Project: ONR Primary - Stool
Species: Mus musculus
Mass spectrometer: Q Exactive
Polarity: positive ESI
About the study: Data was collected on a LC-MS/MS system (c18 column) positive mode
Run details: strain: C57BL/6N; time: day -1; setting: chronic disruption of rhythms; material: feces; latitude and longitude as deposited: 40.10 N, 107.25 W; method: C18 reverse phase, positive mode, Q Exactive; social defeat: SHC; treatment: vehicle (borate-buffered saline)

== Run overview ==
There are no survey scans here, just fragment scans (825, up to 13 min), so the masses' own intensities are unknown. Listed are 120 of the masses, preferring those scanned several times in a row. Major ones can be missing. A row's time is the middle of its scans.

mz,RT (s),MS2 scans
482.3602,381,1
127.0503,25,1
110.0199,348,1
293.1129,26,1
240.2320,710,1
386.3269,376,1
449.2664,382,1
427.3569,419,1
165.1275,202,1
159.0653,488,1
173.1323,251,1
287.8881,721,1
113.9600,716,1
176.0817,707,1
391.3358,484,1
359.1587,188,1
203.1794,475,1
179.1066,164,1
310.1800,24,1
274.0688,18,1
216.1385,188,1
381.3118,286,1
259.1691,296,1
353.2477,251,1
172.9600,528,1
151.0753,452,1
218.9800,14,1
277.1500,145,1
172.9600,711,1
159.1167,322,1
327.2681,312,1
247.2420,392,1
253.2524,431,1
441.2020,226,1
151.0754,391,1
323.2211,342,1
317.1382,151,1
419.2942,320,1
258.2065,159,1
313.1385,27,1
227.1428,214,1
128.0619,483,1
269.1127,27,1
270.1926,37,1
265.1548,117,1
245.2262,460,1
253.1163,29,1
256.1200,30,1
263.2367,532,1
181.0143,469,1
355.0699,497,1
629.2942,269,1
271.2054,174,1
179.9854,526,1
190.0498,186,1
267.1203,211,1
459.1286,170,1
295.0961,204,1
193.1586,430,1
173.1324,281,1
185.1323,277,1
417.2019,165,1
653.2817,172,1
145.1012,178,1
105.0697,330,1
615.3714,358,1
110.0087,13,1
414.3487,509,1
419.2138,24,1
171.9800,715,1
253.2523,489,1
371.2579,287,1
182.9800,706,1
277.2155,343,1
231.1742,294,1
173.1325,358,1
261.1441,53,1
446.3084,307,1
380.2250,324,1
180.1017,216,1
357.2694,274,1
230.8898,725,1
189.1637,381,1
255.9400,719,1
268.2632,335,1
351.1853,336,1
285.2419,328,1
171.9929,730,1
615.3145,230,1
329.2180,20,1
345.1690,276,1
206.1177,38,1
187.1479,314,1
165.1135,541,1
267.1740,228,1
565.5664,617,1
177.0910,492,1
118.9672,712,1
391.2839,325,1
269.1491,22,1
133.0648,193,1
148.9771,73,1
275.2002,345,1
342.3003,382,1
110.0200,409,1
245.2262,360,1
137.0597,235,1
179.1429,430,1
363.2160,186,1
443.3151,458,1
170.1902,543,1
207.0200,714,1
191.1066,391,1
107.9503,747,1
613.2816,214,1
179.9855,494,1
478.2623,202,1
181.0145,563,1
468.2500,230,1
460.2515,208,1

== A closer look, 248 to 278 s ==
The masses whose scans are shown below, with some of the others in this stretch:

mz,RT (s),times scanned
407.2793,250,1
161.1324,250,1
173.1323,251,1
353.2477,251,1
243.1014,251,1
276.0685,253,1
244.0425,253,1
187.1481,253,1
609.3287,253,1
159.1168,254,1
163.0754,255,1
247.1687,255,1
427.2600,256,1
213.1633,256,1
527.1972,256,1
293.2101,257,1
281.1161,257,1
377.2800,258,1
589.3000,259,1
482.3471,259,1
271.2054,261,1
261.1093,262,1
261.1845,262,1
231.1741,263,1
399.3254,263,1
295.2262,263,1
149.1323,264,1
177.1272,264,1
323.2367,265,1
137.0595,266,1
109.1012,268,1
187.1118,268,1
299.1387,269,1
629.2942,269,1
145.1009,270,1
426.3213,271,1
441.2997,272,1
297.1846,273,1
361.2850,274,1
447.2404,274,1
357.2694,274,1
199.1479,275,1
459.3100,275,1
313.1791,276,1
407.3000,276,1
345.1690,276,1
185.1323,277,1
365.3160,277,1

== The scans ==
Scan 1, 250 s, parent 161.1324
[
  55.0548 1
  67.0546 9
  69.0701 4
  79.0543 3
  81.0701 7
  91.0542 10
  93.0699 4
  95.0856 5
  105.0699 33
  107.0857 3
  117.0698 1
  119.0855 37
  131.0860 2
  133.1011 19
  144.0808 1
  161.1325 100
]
The ion is C12H17+. Confidence 0.99.
Peaks:
- 67.0546 C5H7+ loss of C7H10
- 69.0701 C5H9+ loss of C7H8
- 79.0543 C6H7+ loss of C6H10
- 81.0701 C6H9+ loss of C6H8
- 91.0542 C7H7+ loss of C5H10
- 93.0699 C7H9+ loss of C5H8
- 95.0856 C7H11+ loss of C5H6
- 105.0699 C8H9+ loss of C4H8
- 107.0857 C8H11+ loss of C4H6
- 119.0855 C9H11+ loss of C3H6
- 131.0860 C10H11+ loss of C2H6
- 133.1011 C10H13+ loss of C2H4
- 161.1325 C12H17+ precursor

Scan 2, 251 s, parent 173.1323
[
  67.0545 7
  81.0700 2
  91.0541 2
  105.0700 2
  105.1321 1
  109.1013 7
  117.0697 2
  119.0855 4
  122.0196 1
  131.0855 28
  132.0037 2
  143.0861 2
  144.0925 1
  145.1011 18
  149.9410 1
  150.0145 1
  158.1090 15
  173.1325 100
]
The ion is C13H17+. Confidence 1.00.
Peaks:
- 67.0545 C5H7+ loss of C8H10
- 81.0700 C6H9+ loss of C7H8
- 91.0541 C7H7+ loss of C6H10
- 105.0700 C8H9+ loss of C5H8
- 109.1013 C8H13+ loss of C5H4
- 117.0697 C9H9+ loss of C4H8
- 119.0855 C9H11+ loss of C4H6
- 131.0855 C10H11+ loss of C3H6
- 143.0861 C11H11+ loss of C2H6
- 145.1011 C11H13+ loss of C2H4
- 158.1090 C12H14+•
- 173.1325 C13H17+ precursor

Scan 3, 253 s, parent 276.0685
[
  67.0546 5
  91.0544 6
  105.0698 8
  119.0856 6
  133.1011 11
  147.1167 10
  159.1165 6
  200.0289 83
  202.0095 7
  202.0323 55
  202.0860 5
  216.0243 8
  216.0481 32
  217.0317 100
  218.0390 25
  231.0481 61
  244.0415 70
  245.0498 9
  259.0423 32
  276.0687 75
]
The ion is C14H14NO3S+. Confidence 0.90.
Peaks:
- 67.0546 C5H7+
- 91.0544 C7H7+ loss of C7H7NO3S
- 105.0698 C8H9+ loss of C6H5NO3S
- 119.0856 C9H11+ loss of C5H3NO3S
- 200.0289 C12H8OS+•
- 202.0323 C11H8NOS+ loss of C3H6O2
- 202.0860 C12H12NO2+ loss of C2H2OS
- 216.0481 C12H10NOS+ loss of C2H4O2
- 217.0317 C12H9O2S+ loss of C2H5NO
- 218.0390 C12H10O2S+•
- 231.0481 C13H11O2S+ loss of CH3NO
- 259.0423 C14H11O3S+ loss of NH3
- 276.0687 C14H14NO3S+ precursor

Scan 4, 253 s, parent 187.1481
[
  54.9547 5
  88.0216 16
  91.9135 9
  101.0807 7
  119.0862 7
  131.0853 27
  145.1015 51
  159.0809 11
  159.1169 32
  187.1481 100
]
The ion is C14H19+. Confidence 1.00.
Peaks:
- 119.0862 C9H11+ loss of C5H8
- 131.0853 C10H11+ loss of C4H8
- 145.1015 C11H13+ loss of C3H6
- 159.1169 C12H15+ loss of C2H4
- 187.1481 C14H19+ precursor

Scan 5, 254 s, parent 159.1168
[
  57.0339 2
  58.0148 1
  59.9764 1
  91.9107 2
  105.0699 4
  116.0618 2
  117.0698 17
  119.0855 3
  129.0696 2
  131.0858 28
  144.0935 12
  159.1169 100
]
The ion is C12H15+. Confidence 1.00.
Peaks:
- 105.0699 C8H9+ loss of C4H6
- 117.0698 C9H9+ loss of C3H6
- 119.0855 C9H11+ loss of C3H4
- 129.0696 C10H9+ loss of C2H6
- 131.0858 C10H11+ loss of C2H4
- 144.0935 C11H12+•
- 159.1169 C12H15+ precursor

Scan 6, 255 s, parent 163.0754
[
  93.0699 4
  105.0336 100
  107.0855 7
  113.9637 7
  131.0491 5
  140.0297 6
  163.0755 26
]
The ion is C10H11O2+. Confidence 1.00.
Peaks:
- 93.0699 C7H9+ loss of C3H2O2
- 105.0336 C7H5O+ loss of C3H6O
- 107.0855 C8H11+ loss of C2O2
- 131.0491 C9H7O+ loss of CH4O
- 163.0755 C10H11O2+ precursor
Structure candidates for C10H10O2 [M+H]+, most likely first:
- 0.38 Allyl benzoate, C=CCOC(=O)c1ccccc1
- 0.10 Benzoylacetone, CC(=O)CC(=O)c1ccccc1
- 0.06 cyclopropyl benzoate, O=C(OC1CC1)c1ccccc1
- 0.46 none of these

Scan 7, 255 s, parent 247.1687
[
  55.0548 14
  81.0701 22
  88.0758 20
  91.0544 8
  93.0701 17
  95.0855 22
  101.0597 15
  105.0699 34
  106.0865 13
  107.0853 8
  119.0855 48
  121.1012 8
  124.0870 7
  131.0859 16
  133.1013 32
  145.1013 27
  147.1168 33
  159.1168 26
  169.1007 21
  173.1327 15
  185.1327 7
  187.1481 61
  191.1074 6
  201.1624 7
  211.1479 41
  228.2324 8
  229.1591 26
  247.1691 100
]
The ion is C16H23O2+. Confidence 1.00.
Peaks:
- 55.0548 C4H7+ loss of C12H16O2
- 81.0701 C6H9+ loss of C10H14O2
- 91.0544 C7H7+ loss of C9H16O2
- 93.0701 C7H9+ loss of C9H14O2
- 95.0855 C7H11+ loss of C9H12O2
- 101.0597 C5H9O2+ loss of C11H14
- 105.0699 C8H9+ loss of C8H14O2
- 107.0853 C8H11+ loss of C8H12O2
- 119.0855 C9H11+ loss of C7H12O2
- 121.1012 C9H13+ loss of C7H10O2
- 131.0859 C10H11+ loss of C6H12O2
- 133.1013 C10H13+ loss of C6H10O2
- 145.1013 C11H13+ loss of C5H10O2
- 147.1168 C11H15+ loss of C5H8O2
- 159.1168 C12H15+ loss of C4H8O2
- 169.1007 C13H13+
- 173.1327 C13H17+ loss of C3H6O2
- 185.1327 C14H17+ loss of C2H6O2
- 187.1481 C14H19+ loss of C2H4O2
- 191.1074 C12H15O2+ loss of C4H8
- 211.1479 C16H19+ loss of 2 H2O
- 229.1591 C16H21O+ loss of H2O
- 247.1691 C16H23O2+ precursor

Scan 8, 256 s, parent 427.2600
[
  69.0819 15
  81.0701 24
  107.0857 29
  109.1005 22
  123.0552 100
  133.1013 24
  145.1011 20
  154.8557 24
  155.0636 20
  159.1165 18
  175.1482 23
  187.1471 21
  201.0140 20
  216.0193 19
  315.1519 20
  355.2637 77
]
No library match. No formula scored well. Small ions: 159.1165 C12H15+, 145.1011 C11H13+, 133.1013 C10H13+, 123.0552 C6H7N2O+, 107.0857 C8H11+, 81.0701 C6H9+.

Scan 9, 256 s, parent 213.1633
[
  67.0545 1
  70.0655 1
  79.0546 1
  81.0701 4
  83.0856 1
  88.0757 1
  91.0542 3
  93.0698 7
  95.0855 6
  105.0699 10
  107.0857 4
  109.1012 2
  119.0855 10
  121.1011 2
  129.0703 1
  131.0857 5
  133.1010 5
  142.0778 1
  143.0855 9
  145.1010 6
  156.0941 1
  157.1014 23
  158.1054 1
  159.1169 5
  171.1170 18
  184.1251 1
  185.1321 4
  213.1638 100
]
The ion is C16H21+. Confidence 1.00.
Peaks:
- 67.0545 C5H7+ loss of C11H14
- 79.0546 C6H7+ loss of C10H14
- 81.0701 C6H9+ loss of C10H12
- 83.0856 C6H11+ loss of C10H10
- 91.0542 C7H7+ loss of C9H14
- 93.0698 C7H9+ loss of C9H12
- 95.0855 C7H11+ loss of C9H10
- 105.0699 C8H9+ loss of C8H12
- 107.0857 C8H11+ loss of C8H10
- 109.1012 C8H13+ loss of C8H8
- 119.0855 C9H11+ loss of C7H10
- 121.1011 C9H13+ loss of C7H8
- 129.0703 C10H9+ loss of C6H12
- 131.0857 C10H11+ loss of C6H10
- 133.1010 C10H13+ loss of C6H8
- 143.0855 C11H11+ loss of C5H10
- 145.1010 C11H13+ loss of C5H8
- 157.1014 C12H13+ loss of C4H8
- 159.1169 C12H15+ loss of C4H6
- 171.1170 C13H15+ loss of C3H6
- 185.1321 C14H17+ loss of C2H4
- 213.1638 C16H21+ precursor

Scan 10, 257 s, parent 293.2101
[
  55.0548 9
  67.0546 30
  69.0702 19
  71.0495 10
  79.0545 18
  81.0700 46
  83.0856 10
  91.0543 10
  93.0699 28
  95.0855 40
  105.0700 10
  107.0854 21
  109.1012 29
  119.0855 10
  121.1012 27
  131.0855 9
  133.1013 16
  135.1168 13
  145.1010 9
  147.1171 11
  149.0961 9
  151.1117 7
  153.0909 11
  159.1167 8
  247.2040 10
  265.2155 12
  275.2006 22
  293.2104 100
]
The ion is C18H29O3+. Confidence 1.00. Likely class: Fatty Acyls.
Peaks:
- 55.0548 C4H7+
- 67.0546 C5H7+
- 69.0702 C5H9+
- 71.0495 C4H7O+
- 79.0545 C6H7+
- 81.0700 C6H9+
- 83.0856 C6H11+
- 91.0543 C7H7+
- 93.0699 C7H9+
- 95.0855 C7H11+ loss of C11H18O3
- 105.0700 C8H9+ loss of C10H20O3
- 107.0854 C8H11+ loss of C10H18O3
- 109.1012 C8H13+ loss of C10H16O3
- 119.0855 C9H11+ loss of C9H18O3
- 121.1012 C9H13+ loss of C9H16O3
- 131.0855 C10H11+ loss of C8H18O3
- 133.1013 C10H13+ loss of C8H16O3
- 135.1168 C10H15+ loss of C8H14O3
- 145.1010 C11H13+ loss of C7H16O3
- 147.1171 C11H15+ loss of C7H14O3
- 149.0961 C10H13O+ loss of C8H16O2
- 151.1117 C10H15O+ loss of C8H14O2
- 153.0909 C9H13O2+ loss of C9H16O
- 159.1167 C12H15+ loss of C6H14O3
- 265.2155 C17H29O2+ loss of CO
- 275.2006 C18H27O2+ loss of H2O
- 293.2104 C18H29O3+ precursor

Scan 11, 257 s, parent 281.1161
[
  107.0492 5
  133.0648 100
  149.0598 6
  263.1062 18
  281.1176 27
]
The ion is C18H17O3+. Confidence 0.98. Likely class: Furanoid lignans.
Peaks:
- 107.0492 C7H7O+ loss of C11H10O2
- 133.0648 C9H9O+ loss of C9H8O2
- 149.0598 C9H9O2+ loss of C9H8O
- 263.1062 C18H15O2+ loss of H2O
- 281.1176 C18H17O3+ precursor

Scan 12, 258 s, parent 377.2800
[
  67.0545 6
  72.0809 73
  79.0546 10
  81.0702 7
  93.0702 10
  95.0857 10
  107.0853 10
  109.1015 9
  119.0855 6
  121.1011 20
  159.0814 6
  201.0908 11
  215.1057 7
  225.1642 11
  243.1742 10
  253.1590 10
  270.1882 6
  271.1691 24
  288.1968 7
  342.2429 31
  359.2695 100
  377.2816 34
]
Likely formula C22H36N2O3 ([M+H]+, ion C22H37N2O3+). Confidence 0.92.
Peaks:
- 67.0545 C5H7+
- 72.0809 C4H10N+
- 79.0546 C6H7+
- 81.0702 C6H9+
- 93.0702 C7H9+
- 95.0857 C7H11+
- 107.0853 C8H11+
- 109.1015 C8H13+
- 119.0855 C9H11+
- 121.1011 C9H13+
- 159.0814 C11H11O+
- 201.0908 C13H13O2+
- 243.1742 C17H23O+ loss of C5H14N2O2
- 288.1968 C18H26NO2+ loss of C4H11NO
- 342.2429 C22H32NO2+ loss of H2O + NH3
- 359.2695 C22H35N2O2+ loss of H2O
- 377.2816 C22H37N2O3+ precursor

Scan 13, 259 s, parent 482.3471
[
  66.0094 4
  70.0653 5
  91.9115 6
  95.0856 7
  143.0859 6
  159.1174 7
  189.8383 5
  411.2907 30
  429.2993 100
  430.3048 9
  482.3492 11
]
Likely formula C27H44O6 ([M+NH4]+, ion C27H48NO6+). Confidence 0.95. Likely class: Steroids and steroid derivatives.
Peaks:
- 95.0856 C7H11+
- 143.0859 C11H11+
- 159.1174 C12H15+
- 411.2907 C27H39O3+
- 429.2993 C27H41O4+ loss of 2 H2O + NH3
- 482.3492 C27H48NO6+ precursor
Structure candidates for C27H44O6 [M+NH4]+, most likely first:
- 0.13 Ecdysone, CC(C(O)CCC(C)(C)O)C1CCC2(O)C3=CC(=O)C4CC(O)C(O)CC4(C)C3CCC12C
- 0.04 CC(=CCCC(C)C1CCC2C3C(O)C(O)C4CC(O)CCC4(C)C3CC(O)C12C)C(=O)O
- 0.03 CC(CCCC(C)C1CCC2C3C(CCC12C)C1(C)CCC(O)(O)CC1=CC3(O)O)C(=O)O
- 0.80 none of these

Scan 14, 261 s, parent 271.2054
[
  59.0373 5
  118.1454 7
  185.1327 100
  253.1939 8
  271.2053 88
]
The ion is C19H27O+. Confidence 0.98.
Peaks:
- 185.1327 C14H17+ loss of C5H10O
- 271.2053 C19H27O+ precursor
Structure candidates for C19H26O [M+H]+, most likely first:
- 0.06 C=CC(C)(O)CCc1ccc2c(c1C)CC=CC2(C)C (in silico)
- 0.05 C#CC12CCCC=C1C1(C)CCC(=O)C(C)(C)C1CC2
- 0.89 none of these

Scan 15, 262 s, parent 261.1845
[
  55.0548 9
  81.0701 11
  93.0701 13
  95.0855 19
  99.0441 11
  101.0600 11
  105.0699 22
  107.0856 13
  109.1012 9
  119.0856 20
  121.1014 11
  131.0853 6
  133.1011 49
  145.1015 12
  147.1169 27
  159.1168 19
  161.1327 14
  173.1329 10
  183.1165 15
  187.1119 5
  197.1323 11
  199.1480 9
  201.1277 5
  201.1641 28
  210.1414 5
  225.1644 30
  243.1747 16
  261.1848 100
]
The ion is C17H25O2+. Confidence 1.00.
Peaks:
- 55.0548 C4H7+
- 81.0701 C6H9+ loss of C11H16O2
- 93.0701 C7H9+ loss of C10H16O2
- 95.0855 C7H11+ loss of C10H14O2
- 99.0441 C5H7O2+ loss of C12H18
- 101.0600 C5H9O2+ loss of C12H16
- 105.0699 C8H9+ loss of C9H16O2
- 107.0856 C8H11+ loss of C9H14O2
- 109.1012 C8H13+ loss of C9H12O2
- 119.0856 C9H11+ loss of C8H14O2
- 121.1014 C9H13+ loss of C8H12O2
- 131.0853 C10H11+ loss of C7H14O2
- 133.1011 C10H13+ loss of C7H12O2
- 145.1015 C11H13+ loss of C6H12O2
- 147.1169 C11H15+ loss of C6H10O2
- 159.1168 C12H15+ loss of C5H10O2
- 161.1327 C12H17+ loss of C5H8O2
- 173.1329 C13H17+ loss of C4H8O2
- 183.1165 C14H15+
- 187.1119 C13H15O+ loss of C4H10O
- 197.1323 C15H17+
- 199.1480 C15H19+ loss of C2H6O2
- 201.1277 C14H17O+ loss of C3H8O
- 201.1641 C15H21+ loss of C2H4O2
- 210.1414 C16H18+•
- 225.1644 C17H21+ loss of 2 H2O
- 243.1747 C17H23O+ loss of H2O
- 261.1848 C17H25O2+ precursor

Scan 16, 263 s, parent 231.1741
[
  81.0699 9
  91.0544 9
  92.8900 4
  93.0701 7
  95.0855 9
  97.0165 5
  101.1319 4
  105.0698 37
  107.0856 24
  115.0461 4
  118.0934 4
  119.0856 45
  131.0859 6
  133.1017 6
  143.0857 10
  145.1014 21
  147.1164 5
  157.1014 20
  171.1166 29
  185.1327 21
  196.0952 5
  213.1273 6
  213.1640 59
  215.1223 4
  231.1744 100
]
The ion is C16H23O+. Confidence 1.00.
Peaks:
- 81.0699 C6H9+ loss of C10H14O
- 91.0544 C7H7+ loss of C9H16O
- 93.0701 C7H9+ loss of C9H14O
- 95.0855 C7H11+ loss of C9H12O
- 101.1319 C7H17+ loss of C9H6O
- 105.0698 C8H9+ loss of C8H14O
- 107.0856 C8H11+ loss of C8H12O
- 119.0856 C9H11+ loss of C7H12O
- 131.0859 C10H11+ loss of C6H12O
- 133.1017 C10H13+ loss of C6H10O
- 143.0857 C11H11+ loss of C5H12O
- 145.1014 C11H13+ loss of C5H10O
- 147.1164 C11H15+ loss of C5H8O
- 157.1014 C12H13+ loss of C4H10O
- 171.1166 C13H15+ loss of C3H8O
- 185.1327 C14H17+ loss of C2H6O
- 213.1640 C16H21+ loss of H2O
- 231.1744 C16H23O+ precursor

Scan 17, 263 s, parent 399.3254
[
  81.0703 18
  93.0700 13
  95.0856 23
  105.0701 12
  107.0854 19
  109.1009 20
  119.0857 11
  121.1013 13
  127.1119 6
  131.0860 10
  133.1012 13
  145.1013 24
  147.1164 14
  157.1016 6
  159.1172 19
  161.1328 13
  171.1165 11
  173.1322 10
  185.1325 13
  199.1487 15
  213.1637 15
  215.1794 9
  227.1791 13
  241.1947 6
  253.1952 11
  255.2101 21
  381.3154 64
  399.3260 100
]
The ion is C27H43O2+. Confidence 1.00. Likely class: Steroids and steroid derivatives.
Peaks:
- 81.0703 C6H9+
- 93.0700 C7H9+
- 95.0856 C7H11+
- 105.0701 C8H9+
- 107.0854 C8H11+
- 109.1009 C8H13+
- 119.0857 C9H11+
- 121.1013 C9H13+
- 127.1119 C8H15O+
- 131.0860 C10H11+
- 133.1012 C10H13+
- 145.1013 C11H13+
- 147.1164 C11H15+
- 157.1016 C12H13+
- 159.1172 C12H15+
- 161.1328 C12H17+
- 171.1165 C13H15+
- 173.1322 C13H17+
- 185.1325 C14H17+
- 199.1487 C15H19+
- 213.1637 C16H21+ loss of C11H22O2
- 215.1794 C16H23+ loss of C11H20O2
- 227.1791 C17H23+ loss of C10H20O2
- 241.1947 C18H25+ loss of C9H18O2
- 253.1952 C19H25+ loss of C8H18O2
- 255.2101 C19H27+ loss of C8H16O2
- 381.3154 C27H41O+ loss of H2O
- 399.3260 C27H43O2+ precursor

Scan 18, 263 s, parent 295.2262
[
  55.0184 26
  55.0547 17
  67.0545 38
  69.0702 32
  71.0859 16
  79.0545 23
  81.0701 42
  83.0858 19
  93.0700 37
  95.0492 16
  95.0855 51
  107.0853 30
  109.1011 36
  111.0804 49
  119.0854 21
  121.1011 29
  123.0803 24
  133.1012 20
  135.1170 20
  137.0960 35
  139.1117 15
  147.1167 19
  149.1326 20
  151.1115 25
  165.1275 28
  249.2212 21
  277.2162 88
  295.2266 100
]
The ion is C18H31O3+. Confidence 1.00.
Peaks:
- 55.0184 C3H3O+
- 55.0547 C4H7+
- 67.0545 C5H7+
- 69.0702 C5H9+
- 71.0859 C5H11+
- 79.0545 C6H7+
- 81.0701 C6H9+
- 83.0858 C6H11+
- 93.0700 C7H9+
- 95.0492 C6H7O+
- 95.0855 C7H11+
- 107.0853 C8H11+ loss of C10H20O3
- 109.1011 C8H13+ loss of C10H18O3
- 111.0804 C7H11O+ loss of C11H20O2
- 119.0854 C9H11+ loss of C9H20O3
- 121.1011 C9H13+ loss of C9H18O3
- 123.0803 C8H11O+ loss of C10H20O2
- 133.1012 C10H13+ loss of C8H18O3
- 135.1170 C10H15+ loss of C8H16O3
- 137.0960 C9H13O+ loss of C9H18O2
- 139.1117 C9H15O+ loss of C9H16O2
- 147.1167 C11H15+ loss of C7H16O3
- 149.1326 C11H17+ loss of C7H14O3
- 151.1115 C10H15O+ loss of C8H16O2
- 165.1275 C11H17O+ loss of C7H14O2
- 249.2212 C17H29O+ loss of CH2O2
- 277.2162 C18H29O2+ loss of H2O
- 295.2266 C18H31O3+ precursor

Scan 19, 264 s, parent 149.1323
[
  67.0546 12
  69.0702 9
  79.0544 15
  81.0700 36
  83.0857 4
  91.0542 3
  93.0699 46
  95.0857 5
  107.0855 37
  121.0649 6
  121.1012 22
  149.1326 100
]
The ion is C11H17+. Confidence 1.00.
Peaks:
- 67.0546 C5H7+ loss of C6H10
- 69.0702 C5H9+ loss of C6H8
- 79.0544 C6H7+ loss of C5H10
- 81.0700 C6H9+ loss of C5H8
- 83.0857 C6H11+ loss of C5H6
- 91.0542 C7H7+ loss of C4H10
- 93.0699 C7H9+ loss of C4H8
- 95.0857 C7H11+ loss of C4H6
- 107.0855 C8H11+ loss of C3H6
- 121.1012 C9H13+ loss of C2H4
- 149.1326 C11H17+ precursor

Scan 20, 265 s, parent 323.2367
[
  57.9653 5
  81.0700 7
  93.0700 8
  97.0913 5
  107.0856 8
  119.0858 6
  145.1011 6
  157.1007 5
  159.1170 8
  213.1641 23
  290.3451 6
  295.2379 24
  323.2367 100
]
Tentative composition C23H31O+. This scan alone may not settle the call. Confidence 0.82.
Peaks:
- 81.0700 C6H9+
- 93.0700 C7H9+
- 107.0856 C8H11+
- 119.0858 C9H11+
- 145.1011 C11H13+ loss of C12H18O
- 157.1007 C12H13+ loss of C11H18O
- 159.1170 C12H15+ loss of C11H16O
- 213.1641 C16H21+ loss of C7H10O
- 323.2367 C23H31O+ precursor
Structure candidates, most likely first:
- 0.06 C#CC1=C(C)CC2C3CCC4=C(C)C(=O)CCC4(C)C3CCC12C as [M+H]+
- 0.04 Medrogestone, CC(=O)C1(C)CCC2C3C=C(C)C4=CC(=O)CCC4(C)C3CCC21C as [M+H-H2O]+
- 0.90 none of these

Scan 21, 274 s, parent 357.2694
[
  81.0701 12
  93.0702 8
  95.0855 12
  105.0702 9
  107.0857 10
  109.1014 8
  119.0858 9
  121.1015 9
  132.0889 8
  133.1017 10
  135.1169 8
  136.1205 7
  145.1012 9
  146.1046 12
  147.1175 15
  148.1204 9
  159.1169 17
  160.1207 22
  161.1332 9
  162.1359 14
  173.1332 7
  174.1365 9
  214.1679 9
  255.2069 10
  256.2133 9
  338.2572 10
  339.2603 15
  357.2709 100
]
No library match. No formula scored well. Neutral losses: H2O to 339.2603. Small ions: 147.1175 C11H15+, 145.1012 C11H13+, 135.1169 C10H15+, 133.1017 C10H13+, 121.1015 C9H13+, 119.0858 C9H11+, 109.1014 C8H13+, 107.0857 C8H11+, 105.0702 C8H9+, 95.0855 C7H11+, 93.0702 C7H9+, 81.0701 C6H9+.

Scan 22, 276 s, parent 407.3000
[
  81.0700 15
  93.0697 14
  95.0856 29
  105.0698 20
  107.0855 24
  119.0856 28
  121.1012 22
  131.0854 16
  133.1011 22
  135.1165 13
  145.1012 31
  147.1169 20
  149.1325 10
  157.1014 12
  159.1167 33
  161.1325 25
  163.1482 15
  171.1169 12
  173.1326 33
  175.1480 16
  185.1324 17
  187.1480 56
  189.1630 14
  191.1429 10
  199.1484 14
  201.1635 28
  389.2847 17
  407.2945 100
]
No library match. Tentative formulas, best first: C21H43O7+, score 0.82. If right, neutral C21H42O7, [M+H]+. Assuming C21H43O7+: fragment formulas: 201.1635 C15H21+, 199.1484 C15H19+, 191.1429 C13H19O+, 189.1630 C14H21+, 187.1480 C14H19+, 185.1324 C14H17+, 175.1480 C13H19+, 173.1326 C13H17+, 171.1169 C13H15+, 163.1482 C12H19+, 161.1325 C12H17+, 159.1167 C12H15+, 157.1014 C12H13+, 149.1325 C11H17+, 147.1169 C11H15+, 145.1012 C11H13+, 135.1165 C10H15+, 133.1011 C10H13+, 131.0854 C10H11+, 121.1012 C9H13+, 119.0856 C9H11+, 107.0855 C8H11+, 105.0698 C8H9+, 95.0856 C7H11+, 93.0697 C7H9+, 81.0700 C6H9+.

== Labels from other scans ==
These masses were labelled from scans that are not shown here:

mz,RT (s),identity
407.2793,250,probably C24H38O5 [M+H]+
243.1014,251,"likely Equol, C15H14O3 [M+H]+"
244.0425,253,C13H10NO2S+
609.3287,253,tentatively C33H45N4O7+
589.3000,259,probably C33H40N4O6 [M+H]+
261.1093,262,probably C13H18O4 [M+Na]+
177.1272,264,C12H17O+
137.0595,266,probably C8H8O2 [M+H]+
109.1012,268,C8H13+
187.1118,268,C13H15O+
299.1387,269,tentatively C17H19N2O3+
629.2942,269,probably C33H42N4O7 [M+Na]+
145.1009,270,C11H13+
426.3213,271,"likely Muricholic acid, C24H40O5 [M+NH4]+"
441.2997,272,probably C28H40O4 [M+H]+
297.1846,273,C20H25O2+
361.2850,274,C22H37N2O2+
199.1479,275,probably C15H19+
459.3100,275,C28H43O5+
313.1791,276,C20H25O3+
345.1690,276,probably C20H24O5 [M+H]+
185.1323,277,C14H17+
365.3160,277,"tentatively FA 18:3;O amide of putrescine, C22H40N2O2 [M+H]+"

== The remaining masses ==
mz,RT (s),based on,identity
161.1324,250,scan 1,C12H17+
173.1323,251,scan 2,C13H17+
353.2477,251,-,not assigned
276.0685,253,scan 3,C14H14NO3S+
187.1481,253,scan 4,C14H19+
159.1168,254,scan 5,C12H15+
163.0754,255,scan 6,C10H11O2+
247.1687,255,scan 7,C16H23O2+
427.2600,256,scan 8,not assigned
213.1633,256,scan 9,C16H21+
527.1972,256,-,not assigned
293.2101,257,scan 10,C18H29O3+
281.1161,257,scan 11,C18H17O3+
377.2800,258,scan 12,probably C22H36N2O3 [M+H]+
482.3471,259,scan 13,probably C27H44O6 [M+NH4]+
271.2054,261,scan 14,C19H27O+
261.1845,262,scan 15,C17H25O2+
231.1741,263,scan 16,C16H23O+
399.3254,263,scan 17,C27H43O2+
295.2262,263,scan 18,C18H31O3+
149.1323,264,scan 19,C11H17+
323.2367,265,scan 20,tentatively C23H31O+
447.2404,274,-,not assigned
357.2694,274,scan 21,not assigned
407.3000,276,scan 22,not assigned